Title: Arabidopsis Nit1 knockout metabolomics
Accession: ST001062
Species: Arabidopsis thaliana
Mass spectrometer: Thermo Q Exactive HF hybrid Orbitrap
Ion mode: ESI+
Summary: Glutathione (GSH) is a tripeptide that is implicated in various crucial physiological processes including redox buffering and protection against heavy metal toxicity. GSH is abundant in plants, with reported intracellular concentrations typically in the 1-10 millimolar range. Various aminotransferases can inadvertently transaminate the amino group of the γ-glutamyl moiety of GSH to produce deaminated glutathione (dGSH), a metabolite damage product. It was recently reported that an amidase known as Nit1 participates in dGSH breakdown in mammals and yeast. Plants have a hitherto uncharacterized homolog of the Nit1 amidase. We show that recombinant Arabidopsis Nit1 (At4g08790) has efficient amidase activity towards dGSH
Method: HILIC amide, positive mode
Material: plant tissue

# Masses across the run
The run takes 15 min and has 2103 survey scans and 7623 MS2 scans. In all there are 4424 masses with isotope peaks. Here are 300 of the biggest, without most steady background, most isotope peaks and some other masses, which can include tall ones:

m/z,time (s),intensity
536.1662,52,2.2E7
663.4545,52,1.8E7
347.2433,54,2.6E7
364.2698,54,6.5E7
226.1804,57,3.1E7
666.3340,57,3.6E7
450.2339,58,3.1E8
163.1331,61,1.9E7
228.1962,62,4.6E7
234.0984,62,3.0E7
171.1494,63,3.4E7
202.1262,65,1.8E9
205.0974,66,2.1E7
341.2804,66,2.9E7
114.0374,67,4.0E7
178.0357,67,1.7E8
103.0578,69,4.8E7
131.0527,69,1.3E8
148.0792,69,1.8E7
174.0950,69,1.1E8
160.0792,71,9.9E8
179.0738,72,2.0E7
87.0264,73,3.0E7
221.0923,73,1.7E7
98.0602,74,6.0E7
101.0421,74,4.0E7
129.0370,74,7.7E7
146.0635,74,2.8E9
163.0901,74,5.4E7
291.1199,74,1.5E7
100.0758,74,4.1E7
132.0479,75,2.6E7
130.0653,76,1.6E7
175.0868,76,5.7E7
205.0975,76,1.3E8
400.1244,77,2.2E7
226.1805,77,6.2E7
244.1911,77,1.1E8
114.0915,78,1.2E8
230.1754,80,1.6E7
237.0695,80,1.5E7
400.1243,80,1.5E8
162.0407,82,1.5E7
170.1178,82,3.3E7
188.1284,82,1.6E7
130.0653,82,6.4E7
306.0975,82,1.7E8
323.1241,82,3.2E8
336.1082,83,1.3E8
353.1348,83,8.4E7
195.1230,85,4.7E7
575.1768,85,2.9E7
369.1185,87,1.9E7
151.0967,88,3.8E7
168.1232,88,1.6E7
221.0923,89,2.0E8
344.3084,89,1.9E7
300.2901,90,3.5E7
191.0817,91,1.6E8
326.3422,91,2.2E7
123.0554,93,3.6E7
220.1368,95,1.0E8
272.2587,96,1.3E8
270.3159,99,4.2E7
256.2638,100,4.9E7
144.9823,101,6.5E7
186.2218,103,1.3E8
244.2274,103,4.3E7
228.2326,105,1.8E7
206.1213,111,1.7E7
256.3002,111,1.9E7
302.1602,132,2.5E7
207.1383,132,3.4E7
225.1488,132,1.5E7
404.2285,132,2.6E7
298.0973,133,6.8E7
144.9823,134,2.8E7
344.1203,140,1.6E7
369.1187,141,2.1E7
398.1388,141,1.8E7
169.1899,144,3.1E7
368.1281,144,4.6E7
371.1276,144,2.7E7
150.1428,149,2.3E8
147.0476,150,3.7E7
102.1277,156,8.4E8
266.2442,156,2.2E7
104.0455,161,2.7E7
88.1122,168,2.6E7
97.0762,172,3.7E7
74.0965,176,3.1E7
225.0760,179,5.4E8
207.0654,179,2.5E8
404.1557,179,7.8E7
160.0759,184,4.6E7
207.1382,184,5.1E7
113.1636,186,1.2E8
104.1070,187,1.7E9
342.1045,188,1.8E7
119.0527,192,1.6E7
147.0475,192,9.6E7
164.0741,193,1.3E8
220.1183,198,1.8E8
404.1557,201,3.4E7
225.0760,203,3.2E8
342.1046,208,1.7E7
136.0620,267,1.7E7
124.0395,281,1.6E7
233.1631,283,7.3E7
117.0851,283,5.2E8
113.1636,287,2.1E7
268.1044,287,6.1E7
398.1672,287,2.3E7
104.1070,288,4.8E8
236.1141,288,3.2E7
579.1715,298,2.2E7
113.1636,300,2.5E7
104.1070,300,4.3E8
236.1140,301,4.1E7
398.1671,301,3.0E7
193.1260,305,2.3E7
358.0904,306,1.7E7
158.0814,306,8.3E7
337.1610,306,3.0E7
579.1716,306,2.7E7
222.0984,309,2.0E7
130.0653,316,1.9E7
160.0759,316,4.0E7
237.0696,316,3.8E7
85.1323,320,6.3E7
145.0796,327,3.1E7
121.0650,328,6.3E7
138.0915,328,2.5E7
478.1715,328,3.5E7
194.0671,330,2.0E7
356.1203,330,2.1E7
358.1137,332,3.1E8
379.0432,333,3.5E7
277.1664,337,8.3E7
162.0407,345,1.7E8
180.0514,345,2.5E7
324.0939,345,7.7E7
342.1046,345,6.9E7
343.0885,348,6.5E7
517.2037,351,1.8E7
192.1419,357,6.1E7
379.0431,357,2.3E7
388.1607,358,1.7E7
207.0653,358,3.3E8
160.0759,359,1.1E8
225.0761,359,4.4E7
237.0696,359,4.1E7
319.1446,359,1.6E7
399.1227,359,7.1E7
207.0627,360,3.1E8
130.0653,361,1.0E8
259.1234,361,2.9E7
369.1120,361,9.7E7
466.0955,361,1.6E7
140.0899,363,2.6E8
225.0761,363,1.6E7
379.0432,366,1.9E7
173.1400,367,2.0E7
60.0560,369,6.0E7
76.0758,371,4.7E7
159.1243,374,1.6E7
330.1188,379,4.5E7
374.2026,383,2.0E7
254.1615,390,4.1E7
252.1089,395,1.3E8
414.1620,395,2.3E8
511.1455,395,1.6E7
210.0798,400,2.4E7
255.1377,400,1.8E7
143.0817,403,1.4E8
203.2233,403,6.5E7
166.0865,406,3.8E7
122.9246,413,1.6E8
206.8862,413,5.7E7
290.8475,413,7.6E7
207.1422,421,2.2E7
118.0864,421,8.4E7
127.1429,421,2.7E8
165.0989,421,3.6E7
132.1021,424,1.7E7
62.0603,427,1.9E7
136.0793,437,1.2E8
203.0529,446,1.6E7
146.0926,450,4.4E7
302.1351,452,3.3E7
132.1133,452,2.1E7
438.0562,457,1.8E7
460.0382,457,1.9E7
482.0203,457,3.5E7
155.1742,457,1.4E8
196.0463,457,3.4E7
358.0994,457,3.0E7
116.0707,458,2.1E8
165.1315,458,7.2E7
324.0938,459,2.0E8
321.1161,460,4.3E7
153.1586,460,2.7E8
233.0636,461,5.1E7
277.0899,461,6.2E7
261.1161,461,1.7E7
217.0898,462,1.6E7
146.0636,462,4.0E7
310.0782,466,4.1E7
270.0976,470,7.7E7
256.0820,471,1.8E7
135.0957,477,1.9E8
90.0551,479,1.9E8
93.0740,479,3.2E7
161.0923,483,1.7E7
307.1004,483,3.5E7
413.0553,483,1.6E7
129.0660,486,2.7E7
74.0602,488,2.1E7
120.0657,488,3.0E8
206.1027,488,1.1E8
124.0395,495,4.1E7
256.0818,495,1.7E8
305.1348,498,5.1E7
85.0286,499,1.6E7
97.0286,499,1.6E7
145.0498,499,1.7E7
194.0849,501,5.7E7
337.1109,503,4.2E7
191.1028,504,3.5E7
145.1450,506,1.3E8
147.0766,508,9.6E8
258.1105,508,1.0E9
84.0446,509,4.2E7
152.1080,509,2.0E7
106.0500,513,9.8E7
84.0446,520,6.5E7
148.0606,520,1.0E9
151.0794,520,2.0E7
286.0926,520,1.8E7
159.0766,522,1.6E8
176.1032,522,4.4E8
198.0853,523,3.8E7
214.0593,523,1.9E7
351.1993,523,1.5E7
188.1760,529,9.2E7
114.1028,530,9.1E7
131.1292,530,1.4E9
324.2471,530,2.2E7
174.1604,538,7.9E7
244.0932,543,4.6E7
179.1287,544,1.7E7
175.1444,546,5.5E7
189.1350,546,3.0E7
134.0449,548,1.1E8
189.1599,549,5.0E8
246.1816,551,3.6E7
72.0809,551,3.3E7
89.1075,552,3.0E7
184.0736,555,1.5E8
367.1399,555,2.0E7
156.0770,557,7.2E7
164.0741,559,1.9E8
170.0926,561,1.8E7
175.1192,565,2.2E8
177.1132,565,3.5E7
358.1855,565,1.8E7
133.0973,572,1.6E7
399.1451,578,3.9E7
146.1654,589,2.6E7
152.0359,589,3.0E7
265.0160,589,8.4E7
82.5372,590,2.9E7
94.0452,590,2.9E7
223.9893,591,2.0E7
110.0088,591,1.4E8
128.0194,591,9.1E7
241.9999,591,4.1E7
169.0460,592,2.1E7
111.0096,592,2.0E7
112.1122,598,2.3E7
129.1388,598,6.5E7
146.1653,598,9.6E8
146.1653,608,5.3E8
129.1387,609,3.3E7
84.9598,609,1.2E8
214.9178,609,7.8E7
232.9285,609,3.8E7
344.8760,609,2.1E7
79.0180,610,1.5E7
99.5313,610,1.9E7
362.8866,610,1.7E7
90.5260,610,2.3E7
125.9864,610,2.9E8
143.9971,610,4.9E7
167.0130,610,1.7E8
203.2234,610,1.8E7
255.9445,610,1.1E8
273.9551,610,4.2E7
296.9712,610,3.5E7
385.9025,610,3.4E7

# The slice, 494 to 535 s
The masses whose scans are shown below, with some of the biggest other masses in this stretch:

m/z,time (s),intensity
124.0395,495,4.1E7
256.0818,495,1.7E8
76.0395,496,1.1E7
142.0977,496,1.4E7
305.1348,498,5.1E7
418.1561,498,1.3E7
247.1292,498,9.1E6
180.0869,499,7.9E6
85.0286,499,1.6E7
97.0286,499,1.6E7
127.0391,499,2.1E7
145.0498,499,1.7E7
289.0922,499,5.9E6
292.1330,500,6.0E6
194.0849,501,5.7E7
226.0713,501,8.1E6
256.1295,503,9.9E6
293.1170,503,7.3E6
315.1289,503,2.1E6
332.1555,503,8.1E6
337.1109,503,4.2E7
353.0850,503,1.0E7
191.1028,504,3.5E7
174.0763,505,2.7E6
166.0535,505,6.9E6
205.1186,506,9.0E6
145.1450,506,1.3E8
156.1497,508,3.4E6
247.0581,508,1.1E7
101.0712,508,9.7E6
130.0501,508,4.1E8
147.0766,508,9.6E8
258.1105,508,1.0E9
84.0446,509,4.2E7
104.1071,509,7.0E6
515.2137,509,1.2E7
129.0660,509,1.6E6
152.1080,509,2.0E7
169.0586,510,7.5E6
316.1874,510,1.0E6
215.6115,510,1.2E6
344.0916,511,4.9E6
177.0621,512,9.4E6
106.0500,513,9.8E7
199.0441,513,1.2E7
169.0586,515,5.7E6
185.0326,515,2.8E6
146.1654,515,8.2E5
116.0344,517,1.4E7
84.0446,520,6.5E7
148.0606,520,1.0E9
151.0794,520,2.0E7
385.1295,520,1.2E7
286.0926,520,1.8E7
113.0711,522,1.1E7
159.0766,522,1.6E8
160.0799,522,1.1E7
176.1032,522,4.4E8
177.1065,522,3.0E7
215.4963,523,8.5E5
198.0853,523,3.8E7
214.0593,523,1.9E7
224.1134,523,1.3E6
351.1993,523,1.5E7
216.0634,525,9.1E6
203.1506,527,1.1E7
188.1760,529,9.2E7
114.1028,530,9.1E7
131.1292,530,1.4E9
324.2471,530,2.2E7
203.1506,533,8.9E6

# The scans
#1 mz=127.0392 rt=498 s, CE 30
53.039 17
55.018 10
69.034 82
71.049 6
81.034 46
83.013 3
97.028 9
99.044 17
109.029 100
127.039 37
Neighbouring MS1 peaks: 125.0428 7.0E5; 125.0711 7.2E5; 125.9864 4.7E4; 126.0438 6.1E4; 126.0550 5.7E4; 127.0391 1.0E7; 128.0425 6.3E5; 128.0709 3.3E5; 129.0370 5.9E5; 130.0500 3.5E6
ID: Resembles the [M+H-H2O]+ spectrum of Monomethyl glutaric acid (COC(=O)CCCC(=O)O, m/z 129.0546); the precursor differs by -H2. That gives C6H7O3+. The scaffold is a hypothesis.
Assigned peaks:
- 127.039 = precursor
- 109.029 = C6H5O2+ loss of H2O
- 99.044 = C5H7O2+ loss of CO
- 97.028 = C5H5O2+ loss of CH2O
- 83.013 = C4H3O2+ loss of C2H4O
- 81.034 = C5H5O+ loss of CH2O2
- 71.049 = C4H7O+ loss of C2O2
- 69.034 = C4H5O+ loss of C2H2O2
- 55.018 = C3H3O+ loss of C3H4O2
- 53.039 = C4H5+ loss of C2H2O3

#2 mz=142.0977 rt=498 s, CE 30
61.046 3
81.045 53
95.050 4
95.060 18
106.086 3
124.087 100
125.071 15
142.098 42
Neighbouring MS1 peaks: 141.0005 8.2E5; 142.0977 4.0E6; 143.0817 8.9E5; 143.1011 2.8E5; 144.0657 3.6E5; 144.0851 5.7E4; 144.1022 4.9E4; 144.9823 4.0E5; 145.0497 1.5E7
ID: [M+H]+ of C6H11N3O, probably Histidinol, NC(CO)Cc1c[nH]cn1. Estimated probability 0.86. Likely class: Organonitrogen compounds.
Assigned peaks:
- 142.098 = precursor
- 125.071 = C6H9N2O+ loss of NH3
- 124.087 = C6H10N3+ loss of H2O
- 95.060 = C5H7N2+ loss of CH5NO
- 81.045 = C4H5N2+ loss of C2H7NO
Structure candidates for C6H11N3O [M+H]+, most likely first:
- Histidinol, NC(CO)Cc1c[nH]cn1: 0.86
- something else: 0.14

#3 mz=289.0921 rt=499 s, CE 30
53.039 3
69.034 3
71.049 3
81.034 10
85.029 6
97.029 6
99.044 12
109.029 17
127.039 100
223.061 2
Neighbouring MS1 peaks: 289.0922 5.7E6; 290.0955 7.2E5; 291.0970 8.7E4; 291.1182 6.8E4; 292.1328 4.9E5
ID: Composition C12H17O8+; not identified further. Estimated probability 1.00.
Assigned peaks:
- 127.039 = C6H7O3+
- 109.029 = C6H5O2+
- 99.044 = C5H7O2+
- 97.029 = C5H5O2+
- 85.029 = C4H5O2+
- 81.034 = C5H5O+

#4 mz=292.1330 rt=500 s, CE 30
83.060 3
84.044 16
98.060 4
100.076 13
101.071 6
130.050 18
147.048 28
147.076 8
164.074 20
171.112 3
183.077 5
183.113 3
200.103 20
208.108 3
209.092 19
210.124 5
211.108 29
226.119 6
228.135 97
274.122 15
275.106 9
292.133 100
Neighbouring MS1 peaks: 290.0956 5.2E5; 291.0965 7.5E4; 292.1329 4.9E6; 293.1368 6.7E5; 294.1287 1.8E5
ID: Ion C11H22N3O4S+, likely [M+H]+ of C11H21N3O4S; structure open. Estimated probability 0.85. Likely class: Carboxylic acids and derivatives.
Assigned peaks:
- 292.133 = precursor
- 275.106 = C11H19N2O4S+ loss of NH3
- 274.122 = C11H20N3O3S+ loss of H2O
- 228.135 = C10H18N3O3+ loss of CH4OS
- 226.119 = C10H16N3O3+
- 211.108 = C10H15N2O3+
- 210.124 = C10H16N3O2+
- 209.092 = C10H13N2O3+
- 200.103 = C8H14N3O3+ loss of C3H8OS
- 183.077 = C8H11N2O3+
- 164.074 = C6H14NO2S+
- 147.076 = C5H11N2O3+
- 147.048 = C6H11O2S+
- 130.050 = C5H8NO3+
- 101.071 = C4H9N2O+
- 100.076 = C5H10NO+
- 84.044 = C4H6NO+

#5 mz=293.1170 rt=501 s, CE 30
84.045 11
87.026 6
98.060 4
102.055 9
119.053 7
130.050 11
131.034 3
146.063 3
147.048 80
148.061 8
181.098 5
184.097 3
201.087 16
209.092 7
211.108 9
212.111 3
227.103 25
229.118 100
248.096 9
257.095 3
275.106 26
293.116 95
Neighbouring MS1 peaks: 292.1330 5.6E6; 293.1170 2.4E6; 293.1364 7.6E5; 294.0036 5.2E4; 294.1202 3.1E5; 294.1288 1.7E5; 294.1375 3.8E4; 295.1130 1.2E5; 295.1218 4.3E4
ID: Ion C11H21N2O5S+, likely [M+H]+ of C11H20N2O5S; structure open. Estimated probability 0.94. Likely class: Carboxylic acids and derivatives.
Assigned peaks:
- 293.116 = precursor
- 275.106 = C11H19N2O4S+ loss of H2O
- 248.096 = C10H18NO4S+ loss of CH3NO
- 229.118 = C10H17N2O4+ loss of CH4OS
- 227.103 = C10H15N2O4+
- 211.108 = C10H15N2O3+
- 209.092 = C10H13N2O3+
- 201.087 = C8H13N2O4+ loss of C3H8OS
- 181.098 = C9H13N2O2+
- 148.061 = C5H10NO4+
- 147.048 = C6H11O2S+
- 130.050 = C5H8NO3+
- 119.053 = C5H11OS+
- 102.055 = C4H8NO2+
- 87.026 = C4H7S+
- 84.045 = C4H6NO+

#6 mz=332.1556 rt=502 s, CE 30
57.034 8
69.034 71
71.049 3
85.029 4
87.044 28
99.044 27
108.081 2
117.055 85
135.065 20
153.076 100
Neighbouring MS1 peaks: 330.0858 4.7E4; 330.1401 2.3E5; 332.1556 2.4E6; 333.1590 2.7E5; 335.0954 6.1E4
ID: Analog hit: maltitol | OCC(O)C(O)C(OC1OC(CO)C(O)C(O)C1O)C(O)CO | [M+NH4]+ | delta -30.0106 | -CH2O. Ion C11H26NO10+, neutral C11H22O10. The link is tentative.
Assigned peaks:
- 153.076 = C5H13O5+
- 135.065 = C5H11O4+
- 117.055 = C5H9O3+
- 99.044 = C5H7O2+
- 87.044 = C4H7O2+
- 85.029 = C4H5O2+
- 69.034 = C4H5O+
- 57.034 = C3H5O+

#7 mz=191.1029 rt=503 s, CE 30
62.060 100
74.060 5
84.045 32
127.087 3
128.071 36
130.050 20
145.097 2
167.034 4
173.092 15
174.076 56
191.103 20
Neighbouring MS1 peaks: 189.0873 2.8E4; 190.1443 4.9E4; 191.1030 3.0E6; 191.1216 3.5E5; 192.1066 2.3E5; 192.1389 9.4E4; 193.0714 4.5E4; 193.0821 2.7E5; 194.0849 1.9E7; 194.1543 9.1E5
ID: [M+H]+ of C7H14N2O4; best candidate, uncertain: n5-(2-hydroxyethyl)-l-glutamine, NC(CCC(=O)NCCO)C(=O)O. Estimated probability 0.65. Likely class: Carboxylic acids and derivatives.
Assigned peaks:
- 191.103 = precursor
- 174.076 = C7H12NO4+ loss of NH3
- 173.092 = C7H13N2O3+ loss of H2O
- 130.050 = C5H8NO3+ loss of C2H7NO
- 128.071 = C6H10NO2+ loss of CH5NO2
- 84.045 = C4H6NO+
- 74.060 = C3H8NO+
- 62.060 = C2H8NO+
Structure candidates for C7H14N2O4 [M+H]+, most likely first:
- n5-(2-hydroxyethyl)-l-glutamine, NC(CCC(=O)NCCO)C(=O)O: 0.65
- 2-amino-5-(2-aminoethoxy)-5-oxopentanoic acid, NCCOC(=O)CCC(N)C(=O)O: 0.12
- something else: 0.23

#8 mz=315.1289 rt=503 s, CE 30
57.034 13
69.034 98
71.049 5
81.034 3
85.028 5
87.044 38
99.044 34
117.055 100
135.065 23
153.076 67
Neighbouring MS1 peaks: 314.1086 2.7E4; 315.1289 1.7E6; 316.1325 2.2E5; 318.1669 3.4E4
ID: Elutes with scan 6, and together they fit one molecule, C11H22O10, as [M+NH4]+ there and [M+H]+ here. The ion is then C11H23O10+.
Assigned peaks:
- 153.076 = C5H13O5+
- 135.065 = C5H11O4+
- 117.055 = C5H9O3+
- 99.044 = C5H7O2+
- 87.044 = C4H7O2+
- 85.028 = C4H5O2+
- 81.034 = C5H5O+
- 71.049 = C4H7O+
- 69.034 = C4H5O+
- 57.034 = C3H5O+

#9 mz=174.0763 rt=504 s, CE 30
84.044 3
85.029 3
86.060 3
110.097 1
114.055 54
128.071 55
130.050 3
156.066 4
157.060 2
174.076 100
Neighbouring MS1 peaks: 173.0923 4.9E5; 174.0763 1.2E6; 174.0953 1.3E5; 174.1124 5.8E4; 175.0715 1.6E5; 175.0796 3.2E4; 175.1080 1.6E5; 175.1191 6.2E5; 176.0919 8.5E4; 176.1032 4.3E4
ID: Appears at about the same time as scan 7, and together they fit one molecule, C7H14N2O4, as [M+H]+ there and [M+H-NH3]+ here. So this ion is probably C7H12NO4+.
Assigned peaks:
- 174.076 = precursor
- 156.066 = C7H10NO3+ loss of H2O
- 130.050 = C5H8NO3+ loss of C2H4O
- 128.071 = C6H10NO2+ loss of CH2O2
- 114.055 = C5H8NO2+ loss of C2H4O2
- 86.060 = C4H8NO+ loss of C3H4O3
- 85.029 = C4H5O2+ loss of C3H7NO2
- 84.044 = C4H6NO+ loss of C3H6O3

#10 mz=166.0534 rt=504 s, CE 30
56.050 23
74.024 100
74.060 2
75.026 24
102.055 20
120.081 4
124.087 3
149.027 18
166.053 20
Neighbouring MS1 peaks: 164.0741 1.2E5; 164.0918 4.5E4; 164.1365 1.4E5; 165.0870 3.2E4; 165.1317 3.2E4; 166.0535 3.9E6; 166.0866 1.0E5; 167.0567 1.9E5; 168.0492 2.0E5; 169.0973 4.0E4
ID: Putatively Methionine sulfoxide (C5H11NO3S, [M+H]+): CS(=O)CCC(N)C(=O)O. Compound class: Carboxylic acids and derivatives.
Assigned peaks:
- 166.053 = precursor
- 149.027 = C5H9O3S+ loss of NH3
- 102.055 = C4H8NO2+ loss of CH4OS
- 74.060 = C3H8NO+ loss of C2H4O2S
- 74.024 = C2H4NO2+ loss of C3H8OS
- 56.050 = C3H6N+

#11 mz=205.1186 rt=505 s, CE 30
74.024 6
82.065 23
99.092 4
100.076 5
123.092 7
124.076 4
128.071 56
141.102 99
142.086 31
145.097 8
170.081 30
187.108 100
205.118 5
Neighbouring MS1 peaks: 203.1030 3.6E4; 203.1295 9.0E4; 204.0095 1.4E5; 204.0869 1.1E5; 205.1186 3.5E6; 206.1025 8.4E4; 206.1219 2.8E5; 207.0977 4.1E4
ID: Ion C8H17N2O4+, likely [M+H]+ of C8H16N2O4; structure open. Estimated probability 1.00. Likely class: Carboxylic acids and derivatives.
Assigned peaks:
- 205.118 = precursor
- 187.108 = C8H15N2O3+ loss of H2O
- 170.081 = C8H12NO3+ loss of H2O + NH3
- 145.097 = C6H13N2O2+ loss of C2H4O2
- 142.086 = C7H12NO2+ loss of CH5NO2
- 141.102 = C7H13N2O+ loss of CH2O2 + H2O
- 128.071 = C6H10NO2+ loss of C2H7NO2
- 123.092 = C7H11N2+
- 100.076 = C5H10NO+
- 99.092 = C5H11N2+
- 82.065 = C5H8N+
- 74.024 = C2H4NO2+
Structure candidates for C8H16N2O4 [M+H]+, most likely first:
- N6-Acetyl-5S-hydroxy-lysine, CC(=O)NCC(O)CCC(N)C(=O)O: 0.33
- something else: 0.67

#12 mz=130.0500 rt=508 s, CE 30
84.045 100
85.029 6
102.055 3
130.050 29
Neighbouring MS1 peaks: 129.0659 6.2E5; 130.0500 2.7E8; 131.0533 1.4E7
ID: Composition C5H8NO3+; not identified further. Possibly formed in the source. Estimated probability 1.00.
Assigned peaks:
- 130.050 = precursor
- 85.029 = C4H5O2+ loss of CH3NO
- 84.045 = C4H6NO+ loss of CH2O2

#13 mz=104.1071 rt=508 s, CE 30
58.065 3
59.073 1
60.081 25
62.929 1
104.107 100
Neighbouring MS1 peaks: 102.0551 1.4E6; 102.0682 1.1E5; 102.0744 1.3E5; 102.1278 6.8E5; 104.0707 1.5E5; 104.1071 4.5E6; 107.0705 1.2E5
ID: Composition C5H14NO+; not identified further. Estimated probability 1.00. Likely class: Organonitrogen compounds. Possibly formed in the source.
Assigned peaks:
- 104.107 = precursor
- 60.081 = C3H10N+ loss of C2H4O
- 58.065 = C3H8N+ loss of C2H6O

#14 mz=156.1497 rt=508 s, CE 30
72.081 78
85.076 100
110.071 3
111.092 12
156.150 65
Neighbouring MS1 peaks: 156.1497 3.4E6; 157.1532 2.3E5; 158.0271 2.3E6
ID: Ion C8H18N3+, likely [M+H]+ of C8H17N3; structure open. Estimated probability 0.96.
Assigned peaks:
- 156.150 = precursor
- 111.092 = C6H11N2+ loss of C2H7N
- 85.076 = C4H9N2+ loss of C4H9N
- 72.081 = C4H10N+ loss of C4H8N2

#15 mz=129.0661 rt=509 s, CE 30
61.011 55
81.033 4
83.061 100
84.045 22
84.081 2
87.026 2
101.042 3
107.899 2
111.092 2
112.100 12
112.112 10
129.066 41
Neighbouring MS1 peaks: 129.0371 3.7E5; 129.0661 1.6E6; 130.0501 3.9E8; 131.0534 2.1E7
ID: Ion C5H9N2O2+, likely [M+H]+ of C5H8N2O2; structure open. Estimated probability 0.73. Likely class: Carboxylic acids and derivatives.
Assigned peaks:
- 129.066 = precursor
- 84.045 = C4H6NO+ loss of CH3NO
- 83.061 = C4H7N2+ loss of CH2O2
Structure candidates for C5H8N2O2 [M+H]+, most likely first:
- 2-Amino-4-cyanobutanoic acid, N#CCCC(N)C(=O)O: 0.13
- 5-amino-3,4-dihydro-2H-pyrrole-2-carboxylic acid, NC1=NC(C(=O)O)CC1: 0.10
- N=C1CNC(C(=O)O)C1 (in silico): 0.07
- something else: 0.70

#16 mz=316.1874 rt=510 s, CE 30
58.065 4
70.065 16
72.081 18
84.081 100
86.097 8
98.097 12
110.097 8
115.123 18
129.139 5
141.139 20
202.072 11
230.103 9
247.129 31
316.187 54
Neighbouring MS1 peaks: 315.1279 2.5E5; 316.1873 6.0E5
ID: Ion formula probably C14H26N3O5+. Estimated probability 0.81.
Assigned peaks:
- 316.187 = precursor
- 247.129 = C10H19N2O5+ loss of C4H7N
- 230.103 = C10H16NO5+ loss of C4H10N2
- 202.072 = C8H12NO5+
- 141.139 = C8H17N2+
- 129.139 = C7H17N2+
- 115.123 = C6H15N2+
- 110.097 = C7H12N+
- 98.097 = C6H12N+
- 86.097 = C5H12N+
- 84.081 = C5H10N+
- 72.081 = C4H10N+
- 70.065 = C4H8N+

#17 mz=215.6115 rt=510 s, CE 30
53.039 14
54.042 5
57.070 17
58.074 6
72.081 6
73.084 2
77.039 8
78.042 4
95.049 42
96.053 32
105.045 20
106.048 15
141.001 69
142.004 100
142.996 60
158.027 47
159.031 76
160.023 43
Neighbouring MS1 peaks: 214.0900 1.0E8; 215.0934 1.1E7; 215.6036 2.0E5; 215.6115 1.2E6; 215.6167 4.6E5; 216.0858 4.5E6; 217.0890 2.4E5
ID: No confident formula. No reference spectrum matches. The spectrum may be mixed.

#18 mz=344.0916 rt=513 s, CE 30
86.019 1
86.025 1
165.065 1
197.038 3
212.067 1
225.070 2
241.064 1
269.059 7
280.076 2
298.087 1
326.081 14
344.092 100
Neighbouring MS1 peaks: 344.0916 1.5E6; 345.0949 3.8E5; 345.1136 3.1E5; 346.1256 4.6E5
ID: Ion formula probably C13H18N3O6S+. Estimated probability 0.51.
Assigned peaks:
- 344.092 = precursor
- 326.081 = C13H16N3O5S+ loss of H2O
- 298.087 = C12H16N3O4S+ loss of CH2O2
- 280.076 = C12H14N3O3S+ loss of CH2O2 + H2O
- 269.059 = C11H13N2O4S+ loss of C2H5NO2
- 241.064 = C10H13N2O3S+
- 225.070 = C10H13N2O2S+
- 212.067 = C8H10N3O4+
- 197.038 = C8H9N2O2S+
- 165.065 = C8H9N2O2+

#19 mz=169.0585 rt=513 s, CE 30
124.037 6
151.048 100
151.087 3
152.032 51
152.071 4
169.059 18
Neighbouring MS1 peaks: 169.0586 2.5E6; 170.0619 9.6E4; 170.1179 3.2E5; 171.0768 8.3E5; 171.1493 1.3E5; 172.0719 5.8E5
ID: C5H10N2O3, seen as [M+Na]+; assigned to Glutamine, NC(=O)CCC(N)C(=O)O. Estimated probability 0.94. Likely class: Carboxylic acids and derivatives.
Assigned peaks:
- 169.059 = precursor
- 152.032 = C5H7NNaO3+ loss of NH3
- 151.048 = C5H8N2NaO2+ loss of H2O
- 124.037 = C4H7NNaO2+ loss of CH3NO
Structure candidates for C5H10N2O3 [M+Na]+, most likely first:
- Glutamine, NC(=O)CCC(N)C(=O)O: 0.94
- something else: 0.06

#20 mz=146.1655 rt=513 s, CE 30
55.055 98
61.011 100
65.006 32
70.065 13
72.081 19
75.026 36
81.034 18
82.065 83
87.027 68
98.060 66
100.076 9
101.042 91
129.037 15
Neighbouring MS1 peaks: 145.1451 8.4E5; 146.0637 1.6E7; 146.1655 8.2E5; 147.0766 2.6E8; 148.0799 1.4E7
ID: Ion formula probably C7H20N3+. Much of the strong signal is not assigned to this ion. The spectrum may be mixed.

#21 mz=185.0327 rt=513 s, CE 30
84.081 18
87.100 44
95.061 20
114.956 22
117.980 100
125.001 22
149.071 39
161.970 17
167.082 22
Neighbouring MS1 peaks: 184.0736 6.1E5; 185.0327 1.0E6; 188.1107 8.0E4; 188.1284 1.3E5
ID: Comes out with scan 19, and together they fit one molecule, C5H10N2O3, as [M+Na]+ there and [M+K]+ here. Without that clue: No confident formula. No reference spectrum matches.

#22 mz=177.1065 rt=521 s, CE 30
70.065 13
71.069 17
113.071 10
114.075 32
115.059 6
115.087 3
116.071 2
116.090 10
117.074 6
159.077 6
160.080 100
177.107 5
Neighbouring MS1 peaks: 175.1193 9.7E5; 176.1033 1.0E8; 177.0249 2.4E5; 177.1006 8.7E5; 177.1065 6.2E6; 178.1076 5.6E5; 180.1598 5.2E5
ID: Composition C6H14N3O3+; not identified further. The selected precursor is its M+1 isotope peak.

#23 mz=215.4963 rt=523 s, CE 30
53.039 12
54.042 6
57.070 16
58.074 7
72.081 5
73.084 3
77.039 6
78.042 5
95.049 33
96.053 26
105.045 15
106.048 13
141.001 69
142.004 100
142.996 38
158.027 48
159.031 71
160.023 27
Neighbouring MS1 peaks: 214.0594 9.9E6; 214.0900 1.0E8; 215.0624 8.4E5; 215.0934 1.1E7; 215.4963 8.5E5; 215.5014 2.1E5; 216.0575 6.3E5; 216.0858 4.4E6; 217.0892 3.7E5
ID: No confident formula. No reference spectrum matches. The spectrum may be mixed.

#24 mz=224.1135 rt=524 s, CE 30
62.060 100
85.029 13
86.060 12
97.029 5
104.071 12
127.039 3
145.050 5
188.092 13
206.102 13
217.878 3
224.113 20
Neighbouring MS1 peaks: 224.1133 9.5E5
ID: Tentatively 2-aminoethyl beta-glucoside, NCCOC1OC(CO)C(O)C(O)C1O or a related isomer (C8H17NO6, [M+H]+). Estimated probability 0.50. Likely class: Organooxygen compounds.
Assigned peaks:
- 224.113 = precursor
- 206.102 = C8H16NO5+ loss of H2O
- 188.092 = C8H14NO4+ loss of 2 H2O
- 145.050 = C6H9O4+
- 104.071 = C4H10NO2+
- 97.029 = C5H5O2+
- 86.060 = C4H8NO+
- 85.029 = C4H5O2+
- 62.060 = C2H8NO+
Structure candidates for C8H17NO6 [M+H]+, most likely first:
- 2-aminoethyl beta-glucoside, NCCOC1OC(CO)C(O)C(O)C1O: 0.39
- 2-(2-hydroxyethylamino)-6-(hydroxymethyl)oxane-3,4,5-triol, OCCNC1OC(CO)C(O)C(O)C1O: 0.08
- something else: 0.53

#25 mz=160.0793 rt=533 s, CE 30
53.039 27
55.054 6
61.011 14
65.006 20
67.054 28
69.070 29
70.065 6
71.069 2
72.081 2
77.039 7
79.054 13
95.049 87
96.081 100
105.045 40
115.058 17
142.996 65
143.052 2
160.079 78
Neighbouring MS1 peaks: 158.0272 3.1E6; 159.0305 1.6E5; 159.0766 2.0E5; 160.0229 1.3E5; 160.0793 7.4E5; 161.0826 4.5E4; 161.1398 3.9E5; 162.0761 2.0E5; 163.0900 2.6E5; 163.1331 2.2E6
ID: [M+H]+ of C7H13NOS; best candidate, uncertain: 6-methylsulfinylhexanenitrile, C[S+]([O-])CCCCCC#N. Estimated probability 0.52.
Assigned peaks:
- 160.079 = precursor
- 115.058 = C6H11S+ loss of CH3NO
- 96.081 = C6H10N+ loss of CH4OS
- 95.049 = C6H7O+
- 79.054 = C6H7+
- 77.039 = C6H5+
- 70.065 = C4H8N+ loss of C3H6OS
- 69.070 = C5H9+ loss of C2H5NOS
- 67.054 = C5H7+ loss of C2H7NOS
- 65.006 = CH5OS+ loss of C6H9N
- 61.011 = C2H5S+ loss of C5H9NO
- 55.054 = C4H7+
- 53.039 = C4H5+
Structure candidates for C7H13NOS [M+H]+, most likely first:
- 6-methylsulfinylhexanenitrile, C[S+]([O-])CCCCCC#N: 0.52
- 6-(methylthio)hexanenitrile oxide, CSCCCCCC#[N+][O-]: 0.07
- something else: 0.41

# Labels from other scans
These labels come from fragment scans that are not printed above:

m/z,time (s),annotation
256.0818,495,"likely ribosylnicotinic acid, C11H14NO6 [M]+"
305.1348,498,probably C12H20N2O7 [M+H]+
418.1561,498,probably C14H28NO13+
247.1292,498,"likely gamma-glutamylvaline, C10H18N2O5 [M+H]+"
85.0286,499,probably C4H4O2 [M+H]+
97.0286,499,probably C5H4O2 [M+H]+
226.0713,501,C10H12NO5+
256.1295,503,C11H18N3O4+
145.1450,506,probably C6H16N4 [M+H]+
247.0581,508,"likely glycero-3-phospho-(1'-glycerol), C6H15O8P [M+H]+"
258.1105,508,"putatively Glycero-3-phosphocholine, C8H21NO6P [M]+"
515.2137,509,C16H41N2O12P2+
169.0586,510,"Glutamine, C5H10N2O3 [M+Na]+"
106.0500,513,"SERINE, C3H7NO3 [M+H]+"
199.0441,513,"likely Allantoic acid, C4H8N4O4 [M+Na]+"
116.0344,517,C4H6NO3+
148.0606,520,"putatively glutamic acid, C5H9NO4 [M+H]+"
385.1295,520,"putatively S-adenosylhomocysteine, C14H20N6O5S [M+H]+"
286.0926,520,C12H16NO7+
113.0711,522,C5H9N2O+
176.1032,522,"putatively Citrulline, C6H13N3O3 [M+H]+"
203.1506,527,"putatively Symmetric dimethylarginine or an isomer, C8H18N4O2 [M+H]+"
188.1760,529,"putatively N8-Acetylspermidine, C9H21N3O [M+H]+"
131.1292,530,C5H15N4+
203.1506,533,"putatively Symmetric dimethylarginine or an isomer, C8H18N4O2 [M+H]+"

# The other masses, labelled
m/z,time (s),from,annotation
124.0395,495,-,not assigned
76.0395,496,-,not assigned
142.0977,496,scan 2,"likely Histidinol, C6H11N3O [M+H]+"
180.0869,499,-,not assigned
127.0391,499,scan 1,C6H7O3+
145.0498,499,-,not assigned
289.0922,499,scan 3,C12H17O8+
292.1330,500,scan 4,probably C11H21N3O4S [M+H]+
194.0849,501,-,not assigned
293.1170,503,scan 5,probably C11H20N2O5S [M+H]+
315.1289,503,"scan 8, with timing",probably [M+H]+ of the molecule that gives 332.1555 (C11H22O10)
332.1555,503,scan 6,probably C11H22O10 [M+NH4]+
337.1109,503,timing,probably [M+Na]+ of the molecule that gives 332.1555 (C11H22O10)
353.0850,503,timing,probably [M+K]+ of the molecule that gives 332.1555 (C11H22O10)
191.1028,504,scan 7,"tentatively n5-(2-hydroxyethyl)-l-glutamine, C7H14N2O4 [M+H]+"
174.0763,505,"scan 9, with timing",probably [M+H-NH3]+ of the molecule that gives 191.1028 (tentatively n5-(2-hydroxyethyl)-l-glutamine)
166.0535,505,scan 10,"putatively Methionine sulfoxide, C5H11NO3S [M+H]+"
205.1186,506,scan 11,probably C8H16N2O4 [M+H]+
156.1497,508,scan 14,probably C8H17N3 [M+H]+
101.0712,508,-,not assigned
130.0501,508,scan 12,C5H8NO3+
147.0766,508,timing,probably [M+H]+ of the molecule that gives 169.0586 (Glutamine)
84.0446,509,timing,probably an in-source fragment of the molecule that gives 130.0501 (C5H8NO3+)
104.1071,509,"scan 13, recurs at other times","C5H14NO+ (perhaps background, or a peak's tail)"
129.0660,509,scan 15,probably C5H8N2O2 [M+H]+
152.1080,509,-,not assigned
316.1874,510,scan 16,tentatively C14H26N3O5+
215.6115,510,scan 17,not assigned
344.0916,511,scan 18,tentatively C13H18N3O6S+
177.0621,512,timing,probably [M+H]+ of the molecule that gives 199.0441 (likely Allantoic acid)
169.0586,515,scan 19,"Glutamine, C5H10N2O3 [M+Na]+"
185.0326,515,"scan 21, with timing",probably [M+K]+ of the molecule that gives 169.0586 (Glutamine)
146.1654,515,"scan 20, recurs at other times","tentatively C7H20N3+ (the spectrum may be mixed) (perhaps background, or a peak's tail)"
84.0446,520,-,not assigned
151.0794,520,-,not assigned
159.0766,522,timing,probably [M+H-NH3]+ of the molecule that gives 176.1032 (putatively Citrulline)
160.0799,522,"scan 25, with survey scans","probably an isotope peak of 159.0766, and not the ion that its scan alone suggests"
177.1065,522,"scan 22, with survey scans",probably an isotope peak of 176.1032
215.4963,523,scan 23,not assigned
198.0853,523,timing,probably [M+Na]+ of the molecule that gives 176.1032 (putatively Citrulline)
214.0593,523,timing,probably [M+K]+ of the molecule that gives 176.1032 (putatively Citrulline)
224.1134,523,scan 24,"tentatively 2-aminoethyl beta-glucoside or an isomer, C8H17NO6 [M+H]+"
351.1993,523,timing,probably [2M+H]+ of the molecule that gives 176.1032 (putatively Citrulline)
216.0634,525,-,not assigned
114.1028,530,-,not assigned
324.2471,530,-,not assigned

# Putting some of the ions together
- At 503 s, 4 masses probably come from one molecule, C11H22O10: 332.1555 [M+NH4]+, 315.1289 [M+H]+, 337.1109 [M+Na]+ and 353.0850 [M+K]+.
- At 504 s, 2 masses probably come from one molecule, tentatively n5-(2-hydroxyethyl)-l-glutamine (C7H14N2O4): 191.1028 [M+H]+ and 174.0763 [M+H-NH3]+.
- At 510 s, 2 masses probably come from one molecule, Glutamine (C5H10N2O3): 169.0586 [M+Na]+ and 147.0766 [M+H]+.
- At 513 s, 2 masses probably come from one molecule, likely Allantoic acid (C4H8N4O4): 199.0441 [M+Na]+ and 177.0621 [M+H]+.
- At 515 s, 2 masses probably come from one molecule, Glutamine (C5H10N2O3): 169.0586 [M+Na]+ and 185.0326 [M+K]+.
- At 522 s, 5 masses probably come from one molecule, putatively Citrulline (C6H13N3O3): 176.1032 [M+H]+, 198.0853 [M+Na]+, 214.0593 [M+K]+, 351.1993 [2M+H]+ and 159.0766 [M+H-NH3]+.